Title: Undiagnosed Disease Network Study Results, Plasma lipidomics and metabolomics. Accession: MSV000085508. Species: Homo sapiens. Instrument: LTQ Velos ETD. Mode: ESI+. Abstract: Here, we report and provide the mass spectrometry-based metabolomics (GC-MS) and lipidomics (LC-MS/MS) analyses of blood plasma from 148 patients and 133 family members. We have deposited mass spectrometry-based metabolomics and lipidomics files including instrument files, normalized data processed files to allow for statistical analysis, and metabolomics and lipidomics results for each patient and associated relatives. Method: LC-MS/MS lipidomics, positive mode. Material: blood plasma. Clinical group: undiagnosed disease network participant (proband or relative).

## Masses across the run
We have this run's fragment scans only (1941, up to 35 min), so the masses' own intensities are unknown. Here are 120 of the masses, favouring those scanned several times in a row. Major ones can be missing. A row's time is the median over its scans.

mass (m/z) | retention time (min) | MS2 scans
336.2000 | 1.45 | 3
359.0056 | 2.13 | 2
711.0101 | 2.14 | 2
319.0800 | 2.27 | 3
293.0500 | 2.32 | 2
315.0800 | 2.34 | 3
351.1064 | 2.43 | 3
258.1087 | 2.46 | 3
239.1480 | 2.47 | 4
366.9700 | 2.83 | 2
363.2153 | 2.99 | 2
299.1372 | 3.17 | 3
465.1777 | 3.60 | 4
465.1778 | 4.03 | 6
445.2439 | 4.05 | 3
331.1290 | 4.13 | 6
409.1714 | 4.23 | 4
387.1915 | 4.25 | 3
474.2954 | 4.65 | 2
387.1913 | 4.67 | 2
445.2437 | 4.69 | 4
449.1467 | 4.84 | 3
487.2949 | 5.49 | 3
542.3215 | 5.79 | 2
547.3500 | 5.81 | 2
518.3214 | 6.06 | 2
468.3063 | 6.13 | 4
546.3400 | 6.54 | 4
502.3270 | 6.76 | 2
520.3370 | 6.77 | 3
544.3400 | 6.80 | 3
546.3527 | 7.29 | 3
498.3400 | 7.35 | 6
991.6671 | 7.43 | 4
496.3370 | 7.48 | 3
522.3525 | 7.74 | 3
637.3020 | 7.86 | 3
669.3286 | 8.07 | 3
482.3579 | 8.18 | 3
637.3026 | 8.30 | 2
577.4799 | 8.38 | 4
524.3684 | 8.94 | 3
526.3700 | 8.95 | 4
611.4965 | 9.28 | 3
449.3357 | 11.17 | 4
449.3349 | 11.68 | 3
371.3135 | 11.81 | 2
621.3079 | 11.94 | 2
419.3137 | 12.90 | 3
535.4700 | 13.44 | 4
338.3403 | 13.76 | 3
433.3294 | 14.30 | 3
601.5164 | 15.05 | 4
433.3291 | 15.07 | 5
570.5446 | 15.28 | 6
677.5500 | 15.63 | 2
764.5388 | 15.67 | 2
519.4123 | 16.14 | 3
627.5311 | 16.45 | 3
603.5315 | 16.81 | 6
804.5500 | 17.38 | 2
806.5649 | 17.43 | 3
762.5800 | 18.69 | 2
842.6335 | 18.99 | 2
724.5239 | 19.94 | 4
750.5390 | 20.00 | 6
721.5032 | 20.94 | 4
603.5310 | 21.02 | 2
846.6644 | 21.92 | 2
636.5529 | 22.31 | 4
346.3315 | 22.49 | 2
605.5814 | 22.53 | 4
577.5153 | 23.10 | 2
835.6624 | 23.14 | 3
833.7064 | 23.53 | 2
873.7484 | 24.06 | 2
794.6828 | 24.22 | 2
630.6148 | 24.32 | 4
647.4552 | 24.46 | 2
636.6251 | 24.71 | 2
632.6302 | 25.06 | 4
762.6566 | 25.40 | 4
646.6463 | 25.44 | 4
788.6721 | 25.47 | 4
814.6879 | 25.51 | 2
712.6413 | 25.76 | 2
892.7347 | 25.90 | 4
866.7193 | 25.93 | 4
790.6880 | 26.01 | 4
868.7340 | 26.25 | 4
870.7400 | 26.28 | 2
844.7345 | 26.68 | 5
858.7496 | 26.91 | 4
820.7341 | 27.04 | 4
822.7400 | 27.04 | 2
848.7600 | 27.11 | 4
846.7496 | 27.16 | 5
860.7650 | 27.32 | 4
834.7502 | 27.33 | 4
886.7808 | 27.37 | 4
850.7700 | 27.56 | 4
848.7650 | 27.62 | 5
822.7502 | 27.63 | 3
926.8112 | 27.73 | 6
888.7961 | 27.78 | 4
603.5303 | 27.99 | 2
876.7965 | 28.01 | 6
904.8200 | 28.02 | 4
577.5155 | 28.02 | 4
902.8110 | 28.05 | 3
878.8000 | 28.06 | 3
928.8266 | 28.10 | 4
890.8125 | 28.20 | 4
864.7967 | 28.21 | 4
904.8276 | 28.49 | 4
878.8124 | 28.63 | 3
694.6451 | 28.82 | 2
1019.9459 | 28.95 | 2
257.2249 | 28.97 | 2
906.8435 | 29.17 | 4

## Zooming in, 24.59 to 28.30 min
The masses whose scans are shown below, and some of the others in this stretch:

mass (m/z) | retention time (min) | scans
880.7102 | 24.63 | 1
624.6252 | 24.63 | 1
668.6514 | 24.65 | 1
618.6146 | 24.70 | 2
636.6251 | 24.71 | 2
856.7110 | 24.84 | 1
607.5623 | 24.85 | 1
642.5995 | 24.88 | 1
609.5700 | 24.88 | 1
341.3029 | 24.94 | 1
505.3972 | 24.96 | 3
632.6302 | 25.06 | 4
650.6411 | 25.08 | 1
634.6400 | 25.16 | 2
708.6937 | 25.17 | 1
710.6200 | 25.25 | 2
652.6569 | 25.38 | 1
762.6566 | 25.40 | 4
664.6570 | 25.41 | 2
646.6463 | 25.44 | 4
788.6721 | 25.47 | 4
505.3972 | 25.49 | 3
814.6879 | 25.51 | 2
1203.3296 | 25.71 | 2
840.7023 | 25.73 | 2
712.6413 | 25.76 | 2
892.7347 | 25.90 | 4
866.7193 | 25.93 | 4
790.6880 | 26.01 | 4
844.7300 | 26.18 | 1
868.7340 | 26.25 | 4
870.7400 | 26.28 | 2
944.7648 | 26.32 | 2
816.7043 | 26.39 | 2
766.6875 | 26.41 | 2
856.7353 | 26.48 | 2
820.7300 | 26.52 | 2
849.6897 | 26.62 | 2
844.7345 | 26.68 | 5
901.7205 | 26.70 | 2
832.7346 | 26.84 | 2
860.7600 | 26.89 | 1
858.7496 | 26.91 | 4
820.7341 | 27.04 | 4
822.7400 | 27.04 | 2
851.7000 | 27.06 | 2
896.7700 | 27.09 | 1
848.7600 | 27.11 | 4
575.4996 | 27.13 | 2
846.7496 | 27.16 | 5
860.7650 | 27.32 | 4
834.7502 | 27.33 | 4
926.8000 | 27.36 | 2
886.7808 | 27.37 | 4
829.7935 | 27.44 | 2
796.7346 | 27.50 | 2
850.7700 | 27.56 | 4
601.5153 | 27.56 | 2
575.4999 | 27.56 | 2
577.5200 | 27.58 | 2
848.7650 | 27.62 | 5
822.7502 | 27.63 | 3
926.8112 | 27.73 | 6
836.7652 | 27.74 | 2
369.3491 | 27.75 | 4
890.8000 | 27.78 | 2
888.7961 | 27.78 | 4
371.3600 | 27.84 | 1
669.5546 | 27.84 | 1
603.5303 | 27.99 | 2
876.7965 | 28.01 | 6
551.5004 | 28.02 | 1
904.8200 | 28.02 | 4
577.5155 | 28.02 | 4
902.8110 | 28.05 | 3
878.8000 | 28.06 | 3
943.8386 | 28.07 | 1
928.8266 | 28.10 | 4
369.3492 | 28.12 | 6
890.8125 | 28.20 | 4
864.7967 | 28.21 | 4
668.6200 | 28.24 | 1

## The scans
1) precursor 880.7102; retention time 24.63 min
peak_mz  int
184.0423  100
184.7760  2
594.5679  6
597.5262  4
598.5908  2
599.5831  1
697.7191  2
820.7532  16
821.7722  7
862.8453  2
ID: The ion is C52H99NO7P+. Estimated probability 0.97. Likely class: Glycerophospholipids. A better scan would help confirm this.

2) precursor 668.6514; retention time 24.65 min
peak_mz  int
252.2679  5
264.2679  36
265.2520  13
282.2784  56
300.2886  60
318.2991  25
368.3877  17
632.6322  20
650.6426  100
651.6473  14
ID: Likely the lipid Cer 42:0;O3 (C42H85NO4, [M+H]+). Estimated probability 0.71.
Peaks:
- m/z 252.2679 C17H34N+
- m/z 264.2679 C18H34N+
- m/z 265.2520 C18H33O+
- m/z 282.2784 C18H36NO+
- m/z 300.2886 C18H38NO2+
- m/z 318.2991 C18H40NO3+
- m/z 368.3877 C24H50NO+
- m/z 632.6322 C42H82NO2+ (loss of 2 H2O)
- m/z 650.6426 C42H84NO3+ (loss of H2O)

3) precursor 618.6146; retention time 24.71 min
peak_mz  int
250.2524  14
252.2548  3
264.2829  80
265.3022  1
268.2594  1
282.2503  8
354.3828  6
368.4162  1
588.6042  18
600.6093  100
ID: Tentative composition C41H80NO2+.

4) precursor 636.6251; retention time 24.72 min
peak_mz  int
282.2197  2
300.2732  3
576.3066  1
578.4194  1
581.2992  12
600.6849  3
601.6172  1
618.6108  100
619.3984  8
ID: Tentative composition C41H82NO3+.

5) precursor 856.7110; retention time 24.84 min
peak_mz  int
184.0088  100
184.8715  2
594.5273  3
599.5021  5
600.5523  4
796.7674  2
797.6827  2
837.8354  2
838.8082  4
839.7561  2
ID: Tentative composition C50H99NO7P+. A better scan would help confirm this.

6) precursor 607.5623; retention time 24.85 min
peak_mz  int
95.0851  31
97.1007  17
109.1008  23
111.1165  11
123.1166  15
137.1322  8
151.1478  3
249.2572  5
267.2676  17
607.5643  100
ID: The ion is C39H75O4+. Estimated probability 1.00. Likely class: Glycerolipids.
Peaks:
- m/z 95.0851 C7H11+
- m/z 97.1007 C7H13+
- m/z 109.1008 C8H13+
- m/z 111.1165 C8H15+
- m/z 123.1166 C9H15+
- m/z 137.1322 C10H17+
- m/z 151.1478 C11H19+
- m/z 249.2572 C18H33+
- m/z 267.2676 C18H35O+
- m/z 607.5643 C39H75O4+ precursor

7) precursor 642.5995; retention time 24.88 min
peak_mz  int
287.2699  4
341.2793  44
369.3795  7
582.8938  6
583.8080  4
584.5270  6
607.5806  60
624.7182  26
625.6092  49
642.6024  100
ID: Tentative composition C39H80NO5+. A better scan would help confirm this. Much of the strong signal is not assigned to this ion.

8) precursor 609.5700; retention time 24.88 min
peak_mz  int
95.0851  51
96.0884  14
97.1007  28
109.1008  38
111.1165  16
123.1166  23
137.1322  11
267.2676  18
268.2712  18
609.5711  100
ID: Low-mass fragments fit 137.1322 C10H17+, 123.1166 C9H15+, 111.1165 C8H15+, 109.1008 C8H13+, 97.1007 C7H13+, 95.0851 C7H11+.

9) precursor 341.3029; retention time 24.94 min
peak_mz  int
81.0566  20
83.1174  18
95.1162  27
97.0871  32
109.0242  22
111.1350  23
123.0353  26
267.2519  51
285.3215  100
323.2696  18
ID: Tentative composition C21H41O3+. A better scan would help confirm this. Much of the strong signal is not assigned to this ion.

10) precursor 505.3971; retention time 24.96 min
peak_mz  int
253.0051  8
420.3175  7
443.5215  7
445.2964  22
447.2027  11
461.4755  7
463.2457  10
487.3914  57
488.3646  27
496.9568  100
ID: Tentative composition C30H53N2O4+. A better scan would help confirm this.

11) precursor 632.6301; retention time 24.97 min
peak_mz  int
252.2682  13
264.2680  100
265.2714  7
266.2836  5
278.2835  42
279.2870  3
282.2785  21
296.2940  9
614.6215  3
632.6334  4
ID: Fragments are those of a ceramide. Mass fits Cer 42:1;O2, C42H83NO3, as [M+H-H2O]+. Only the total of carbons and double bonds is known.
Peaks:
- m/z 252.2682 C17H34N+
- m/z 264.2680 C18H34N+
- m/z 266.2836 C18H36N+
- m/z 278.2835 C19H36N+
- m/z 282.2785 C18H36NO+
- m/z 296.2940 C19H38NO+
- m/z 632.6334 C42H82NO2+ precursor

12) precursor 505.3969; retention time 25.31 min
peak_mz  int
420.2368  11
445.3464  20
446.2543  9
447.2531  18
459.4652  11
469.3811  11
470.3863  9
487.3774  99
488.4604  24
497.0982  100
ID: Tentative composition C30H53N2O4+. A better scan would help confirm this.

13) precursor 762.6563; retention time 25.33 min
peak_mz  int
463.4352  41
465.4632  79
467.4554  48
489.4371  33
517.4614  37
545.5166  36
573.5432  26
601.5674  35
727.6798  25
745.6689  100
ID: The ion is C47H88NO6+. A better scan would help confirm this.

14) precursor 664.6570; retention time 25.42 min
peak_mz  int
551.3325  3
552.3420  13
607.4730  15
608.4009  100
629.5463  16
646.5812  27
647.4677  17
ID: The ion is C43H86NO3+. A better scan would help confirm this. Much of the strong signal is not assigned to this ion.

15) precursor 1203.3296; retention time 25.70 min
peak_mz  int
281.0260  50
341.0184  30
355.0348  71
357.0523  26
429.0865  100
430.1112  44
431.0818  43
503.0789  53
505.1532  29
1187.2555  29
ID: Reads as siloxane background ion. A better scan would help confirm this. Estimated probability 0.93.

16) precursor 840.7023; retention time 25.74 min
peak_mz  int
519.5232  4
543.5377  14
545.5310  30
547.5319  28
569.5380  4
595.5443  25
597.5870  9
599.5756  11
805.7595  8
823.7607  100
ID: Tentative composition C53H94NO6+. A better scan would help confirm this.

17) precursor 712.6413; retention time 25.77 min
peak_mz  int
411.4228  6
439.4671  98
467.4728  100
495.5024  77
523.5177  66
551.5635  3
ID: Tentative composition C43H86NO6+. A better scan would help confirm this.

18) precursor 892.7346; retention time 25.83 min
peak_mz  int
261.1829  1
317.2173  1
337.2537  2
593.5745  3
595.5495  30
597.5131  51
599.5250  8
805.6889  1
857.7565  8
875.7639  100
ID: Tentative composition C57H98NO6+. Much of the strong signal is not assigned to this ion.

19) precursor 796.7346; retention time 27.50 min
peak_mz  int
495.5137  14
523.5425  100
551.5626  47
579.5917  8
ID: The ion is C49H98NO6+. Estimated probability 0.94.
Peaks:
- m/z 495.5137 C33H67O2+
- m/z 523.5425 C35H71O2+

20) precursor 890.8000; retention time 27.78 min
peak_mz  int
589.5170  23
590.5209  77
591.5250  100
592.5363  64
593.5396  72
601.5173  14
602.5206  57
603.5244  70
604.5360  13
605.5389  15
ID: The ion is C56H106NO6+. The selected precursor is its M+2 isotope peak.

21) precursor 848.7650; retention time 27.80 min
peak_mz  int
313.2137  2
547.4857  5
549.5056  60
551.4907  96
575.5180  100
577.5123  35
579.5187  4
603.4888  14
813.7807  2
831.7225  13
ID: The ion is C53H102NO6+. Much of the strong signal is not assigned to this ion.

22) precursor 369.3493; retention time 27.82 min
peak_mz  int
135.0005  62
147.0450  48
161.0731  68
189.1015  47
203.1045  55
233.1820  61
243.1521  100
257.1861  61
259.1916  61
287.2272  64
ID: The ion is C27H45+. A better scan would help confirm this. Much of the strong signal is not assigned to this ion.

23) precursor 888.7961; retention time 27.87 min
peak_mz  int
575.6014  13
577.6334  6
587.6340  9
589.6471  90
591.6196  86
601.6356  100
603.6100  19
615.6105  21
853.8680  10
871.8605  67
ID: Tentative composition C56H106NO6+.

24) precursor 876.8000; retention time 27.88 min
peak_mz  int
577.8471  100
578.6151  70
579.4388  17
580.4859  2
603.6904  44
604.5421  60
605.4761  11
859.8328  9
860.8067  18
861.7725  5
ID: Tentative composition C55H106NO6+. A better scan would help confirm this.

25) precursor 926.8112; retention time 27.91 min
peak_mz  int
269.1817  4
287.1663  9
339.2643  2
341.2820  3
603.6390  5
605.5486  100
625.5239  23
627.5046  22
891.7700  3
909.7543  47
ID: The ion is C59H108NO6+. Estimated probability 0.97. Likely class: Glycerolipids. A better scan would help confirm this.
Peaks:
- m/z 605.5486 C39H73O4+

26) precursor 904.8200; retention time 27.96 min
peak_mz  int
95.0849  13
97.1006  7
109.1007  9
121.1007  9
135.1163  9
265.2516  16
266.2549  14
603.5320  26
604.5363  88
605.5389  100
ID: The ion is C57H108NO6+. The selected precursor is its M+2 isotope peak.

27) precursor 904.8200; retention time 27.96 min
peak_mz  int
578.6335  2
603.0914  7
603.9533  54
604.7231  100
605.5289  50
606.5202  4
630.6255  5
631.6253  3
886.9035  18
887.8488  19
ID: Tentative composition C57H108NO6+. The selected precursor is its M+2 isotope peak.

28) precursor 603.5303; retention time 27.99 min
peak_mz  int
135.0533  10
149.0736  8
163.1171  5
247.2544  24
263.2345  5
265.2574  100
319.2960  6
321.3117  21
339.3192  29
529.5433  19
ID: The ion is C39H71O4+. A better scan would help confirm this. Much of the strong signal is not assigned to this ion.

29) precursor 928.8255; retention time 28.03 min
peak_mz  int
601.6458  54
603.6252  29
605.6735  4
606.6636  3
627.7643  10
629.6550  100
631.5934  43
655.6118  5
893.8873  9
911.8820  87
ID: Tentative composition C59H110NO6+. A better scan would help confirm this.

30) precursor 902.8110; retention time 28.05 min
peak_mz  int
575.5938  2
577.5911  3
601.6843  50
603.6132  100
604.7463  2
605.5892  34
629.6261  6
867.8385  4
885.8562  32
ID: Tentative composition C57H108NO6+.

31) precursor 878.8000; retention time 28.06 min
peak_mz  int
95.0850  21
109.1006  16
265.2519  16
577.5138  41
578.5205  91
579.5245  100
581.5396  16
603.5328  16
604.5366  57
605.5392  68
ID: Tentative composition C55H106NO6+. The selected precursor is its M+2 isotope peak.

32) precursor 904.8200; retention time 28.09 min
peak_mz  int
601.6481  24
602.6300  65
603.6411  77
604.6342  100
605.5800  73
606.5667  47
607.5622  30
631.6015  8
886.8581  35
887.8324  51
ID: Tentative composition C57H108NO6+. The selected precursor is its M+2 isotope peak.

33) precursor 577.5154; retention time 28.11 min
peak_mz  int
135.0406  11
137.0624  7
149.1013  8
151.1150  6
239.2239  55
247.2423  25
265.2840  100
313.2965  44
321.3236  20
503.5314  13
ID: Tentative composition C37H69O4+.

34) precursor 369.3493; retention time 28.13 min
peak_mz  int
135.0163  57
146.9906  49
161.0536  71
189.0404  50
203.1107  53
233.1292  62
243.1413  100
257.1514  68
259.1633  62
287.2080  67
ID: The ion is C27H45+. A better scan would help confirm this. Much of the strong signal is not assigned to this ion.

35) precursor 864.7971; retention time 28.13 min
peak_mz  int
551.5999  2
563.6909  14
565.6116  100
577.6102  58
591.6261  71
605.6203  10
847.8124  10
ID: The ion is C54H106NO6+. A better scan would help confirm this.

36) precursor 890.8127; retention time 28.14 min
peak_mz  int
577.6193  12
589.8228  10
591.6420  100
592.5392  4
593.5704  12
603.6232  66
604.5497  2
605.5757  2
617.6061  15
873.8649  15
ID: The ion is C56H108NO6+. A better scan would help confirm this.

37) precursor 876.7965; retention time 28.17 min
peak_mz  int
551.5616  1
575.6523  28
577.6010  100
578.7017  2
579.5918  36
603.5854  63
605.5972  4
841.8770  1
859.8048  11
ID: The ion is C55H106NO6+. A better scan would help confirm this.

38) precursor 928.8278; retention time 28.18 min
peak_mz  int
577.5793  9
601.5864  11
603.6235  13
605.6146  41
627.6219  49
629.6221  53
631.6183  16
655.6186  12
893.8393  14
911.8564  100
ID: Tentative composition C59H110NO6+.

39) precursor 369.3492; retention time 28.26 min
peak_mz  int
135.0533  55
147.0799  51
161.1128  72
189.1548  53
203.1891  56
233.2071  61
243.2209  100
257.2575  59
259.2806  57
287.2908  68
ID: The ion is C27H45+. A better scan would help confirm this. Much of the strong signal is not assigned to this ion.

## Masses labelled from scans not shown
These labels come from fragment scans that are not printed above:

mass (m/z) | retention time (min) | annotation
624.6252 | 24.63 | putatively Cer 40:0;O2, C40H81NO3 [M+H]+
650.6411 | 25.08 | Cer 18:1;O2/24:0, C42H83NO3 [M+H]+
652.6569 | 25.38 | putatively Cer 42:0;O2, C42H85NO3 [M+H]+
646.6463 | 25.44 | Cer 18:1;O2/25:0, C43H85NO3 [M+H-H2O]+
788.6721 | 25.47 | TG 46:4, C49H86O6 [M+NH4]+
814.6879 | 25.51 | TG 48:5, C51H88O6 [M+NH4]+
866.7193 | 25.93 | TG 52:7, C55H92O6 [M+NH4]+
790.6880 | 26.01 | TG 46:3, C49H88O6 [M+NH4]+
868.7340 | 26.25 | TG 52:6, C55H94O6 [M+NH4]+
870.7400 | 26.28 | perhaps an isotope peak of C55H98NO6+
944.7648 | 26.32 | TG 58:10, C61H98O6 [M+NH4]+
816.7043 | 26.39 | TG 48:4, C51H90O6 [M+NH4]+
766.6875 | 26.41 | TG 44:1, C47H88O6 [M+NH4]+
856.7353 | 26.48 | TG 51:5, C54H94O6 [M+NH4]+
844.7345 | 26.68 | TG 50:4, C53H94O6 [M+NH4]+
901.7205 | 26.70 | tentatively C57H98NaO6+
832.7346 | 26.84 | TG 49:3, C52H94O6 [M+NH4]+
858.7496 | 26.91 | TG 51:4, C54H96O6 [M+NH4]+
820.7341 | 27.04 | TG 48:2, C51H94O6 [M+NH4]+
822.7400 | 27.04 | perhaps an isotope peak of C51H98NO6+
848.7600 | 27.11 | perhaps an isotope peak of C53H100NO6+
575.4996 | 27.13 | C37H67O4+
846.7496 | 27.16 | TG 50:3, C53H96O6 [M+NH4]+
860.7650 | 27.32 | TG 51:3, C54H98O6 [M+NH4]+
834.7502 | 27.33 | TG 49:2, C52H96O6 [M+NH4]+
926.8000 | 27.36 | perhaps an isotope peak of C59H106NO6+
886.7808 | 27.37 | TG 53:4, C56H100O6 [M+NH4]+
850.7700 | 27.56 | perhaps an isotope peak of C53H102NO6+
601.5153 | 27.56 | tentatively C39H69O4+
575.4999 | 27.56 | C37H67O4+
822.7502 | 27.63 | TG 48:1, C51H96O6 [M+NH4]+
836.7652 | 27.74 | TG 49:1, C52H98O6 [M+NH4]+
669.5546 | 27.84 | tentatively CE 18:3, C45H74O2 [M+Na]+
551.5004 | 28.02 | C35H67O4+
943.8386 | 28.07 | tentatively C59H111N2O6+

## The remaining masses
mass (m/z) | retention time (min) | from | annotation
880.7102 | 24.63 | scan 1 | probably C52H99NO7P+
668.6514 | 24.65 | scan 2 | likely Cer 42:0;O3, C42H85NO4 [M+H]+
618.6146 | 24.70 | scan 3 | tentatively C41H80NO2+
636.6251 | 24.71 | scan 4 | tentatively C41H82NO3+
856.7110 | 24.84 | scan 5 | tentatively C50H99NO7P+
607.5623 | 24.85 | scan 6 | C39H75O4+
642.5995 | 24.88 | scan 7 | tentatively C39H80NO5+ (the spectrum may be mixed)
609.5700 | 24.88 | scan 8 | unknown
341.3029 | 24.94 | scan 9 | tentatively C21H41O3+ (the spectrum may be mixed)
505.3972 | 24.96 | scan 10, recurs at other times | tentatively C30H53N2O4+ (perhaps background, or a peak's tail)
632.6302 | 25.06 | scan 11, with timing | probably [M+H-H2O]+ of the molecule that gives 650.6411 (Cer 18:1;O2/24:0)
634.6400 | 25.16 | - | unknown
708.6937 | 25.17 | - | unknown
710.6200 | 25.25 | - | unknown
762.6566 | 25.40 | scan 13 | probably C47H88NO6+
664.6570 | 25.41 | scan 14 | probably C43H86NO3+ (the spectrum may be mixed)
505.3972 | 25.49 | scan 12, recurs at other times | tentatively C30H53N2O4+ (perhaps background, or a peak's tail)
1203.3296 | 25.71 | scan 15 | probably a siloxane background ion
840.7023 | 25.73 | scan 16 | tentatively C53H94NO6+
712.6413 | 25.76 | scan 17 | tentatively C43H86NO6+
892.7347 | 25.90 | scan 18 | tentatively C57H98NO6+ (the spectrum may be mixed)
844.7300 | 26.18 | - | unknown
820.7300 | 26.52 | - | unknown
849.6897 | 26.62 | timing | probably [M+Na]+ of the molecule that gives 844.7345 (TG 50:4)
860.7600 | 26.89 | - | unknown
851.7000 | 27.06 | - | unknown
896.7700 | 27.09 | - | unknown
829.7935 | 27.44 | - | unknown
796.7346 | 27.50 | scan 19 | C49H98NO6+
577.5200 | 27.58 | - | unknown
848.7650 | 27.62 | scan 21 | probably C53H102NO6+ (the spectrum may be mixed)
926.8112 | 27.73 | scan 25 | probably C59H108NO6+
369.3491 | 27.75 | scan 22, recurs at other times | probably C27H45+ (the spectrum may be mixed) (perhaps background, or a peak's tail)
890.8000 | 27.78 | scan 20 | perhaps an isotope peak of C56H106NO6+
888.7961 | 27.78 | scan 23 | tentatively C56H106NO6+
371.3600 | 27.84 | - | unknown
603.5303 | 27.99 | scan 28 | probably C39H71O4+ (the spectrum may be mixed)
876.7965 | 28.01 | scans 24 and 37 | tentatively C55H106NO6+
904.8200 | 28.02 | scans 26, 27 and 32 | perhaps an isotope peak of C57H108NO6+
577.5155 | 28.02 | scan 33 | tentatively C37H69O4+
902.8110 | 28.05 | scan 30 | tentatively C57H108NO6+
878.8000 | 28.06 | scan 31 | perhaps an isotope peak of C55H106NO6+
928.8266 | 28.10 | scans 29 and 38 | tentatively C59H110NO6+
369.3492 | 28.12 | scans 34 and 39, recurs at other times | probably C27H45+ (the spectrum may be mixed) (perhaps background, or a peak's tail)
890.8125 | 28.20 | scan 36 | probably C56H108NO6+
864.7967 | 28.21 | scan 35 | probably C54H106NO6+
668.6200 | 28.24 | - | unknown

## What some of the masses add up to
- At 25.08 min, 2 masses probably come from one molecule, Cer 18:1;O2/24:0 (C42H83NO3): 650.6411 [M+H]+ and 632.6302 [M+H-H2O]+.
- At 26.68 min, 2 masses probably come from one molecule, TG 50:4 (C53H94O6): 844.7345 [M+NH4]+ and 849.6897 [M+Na]+.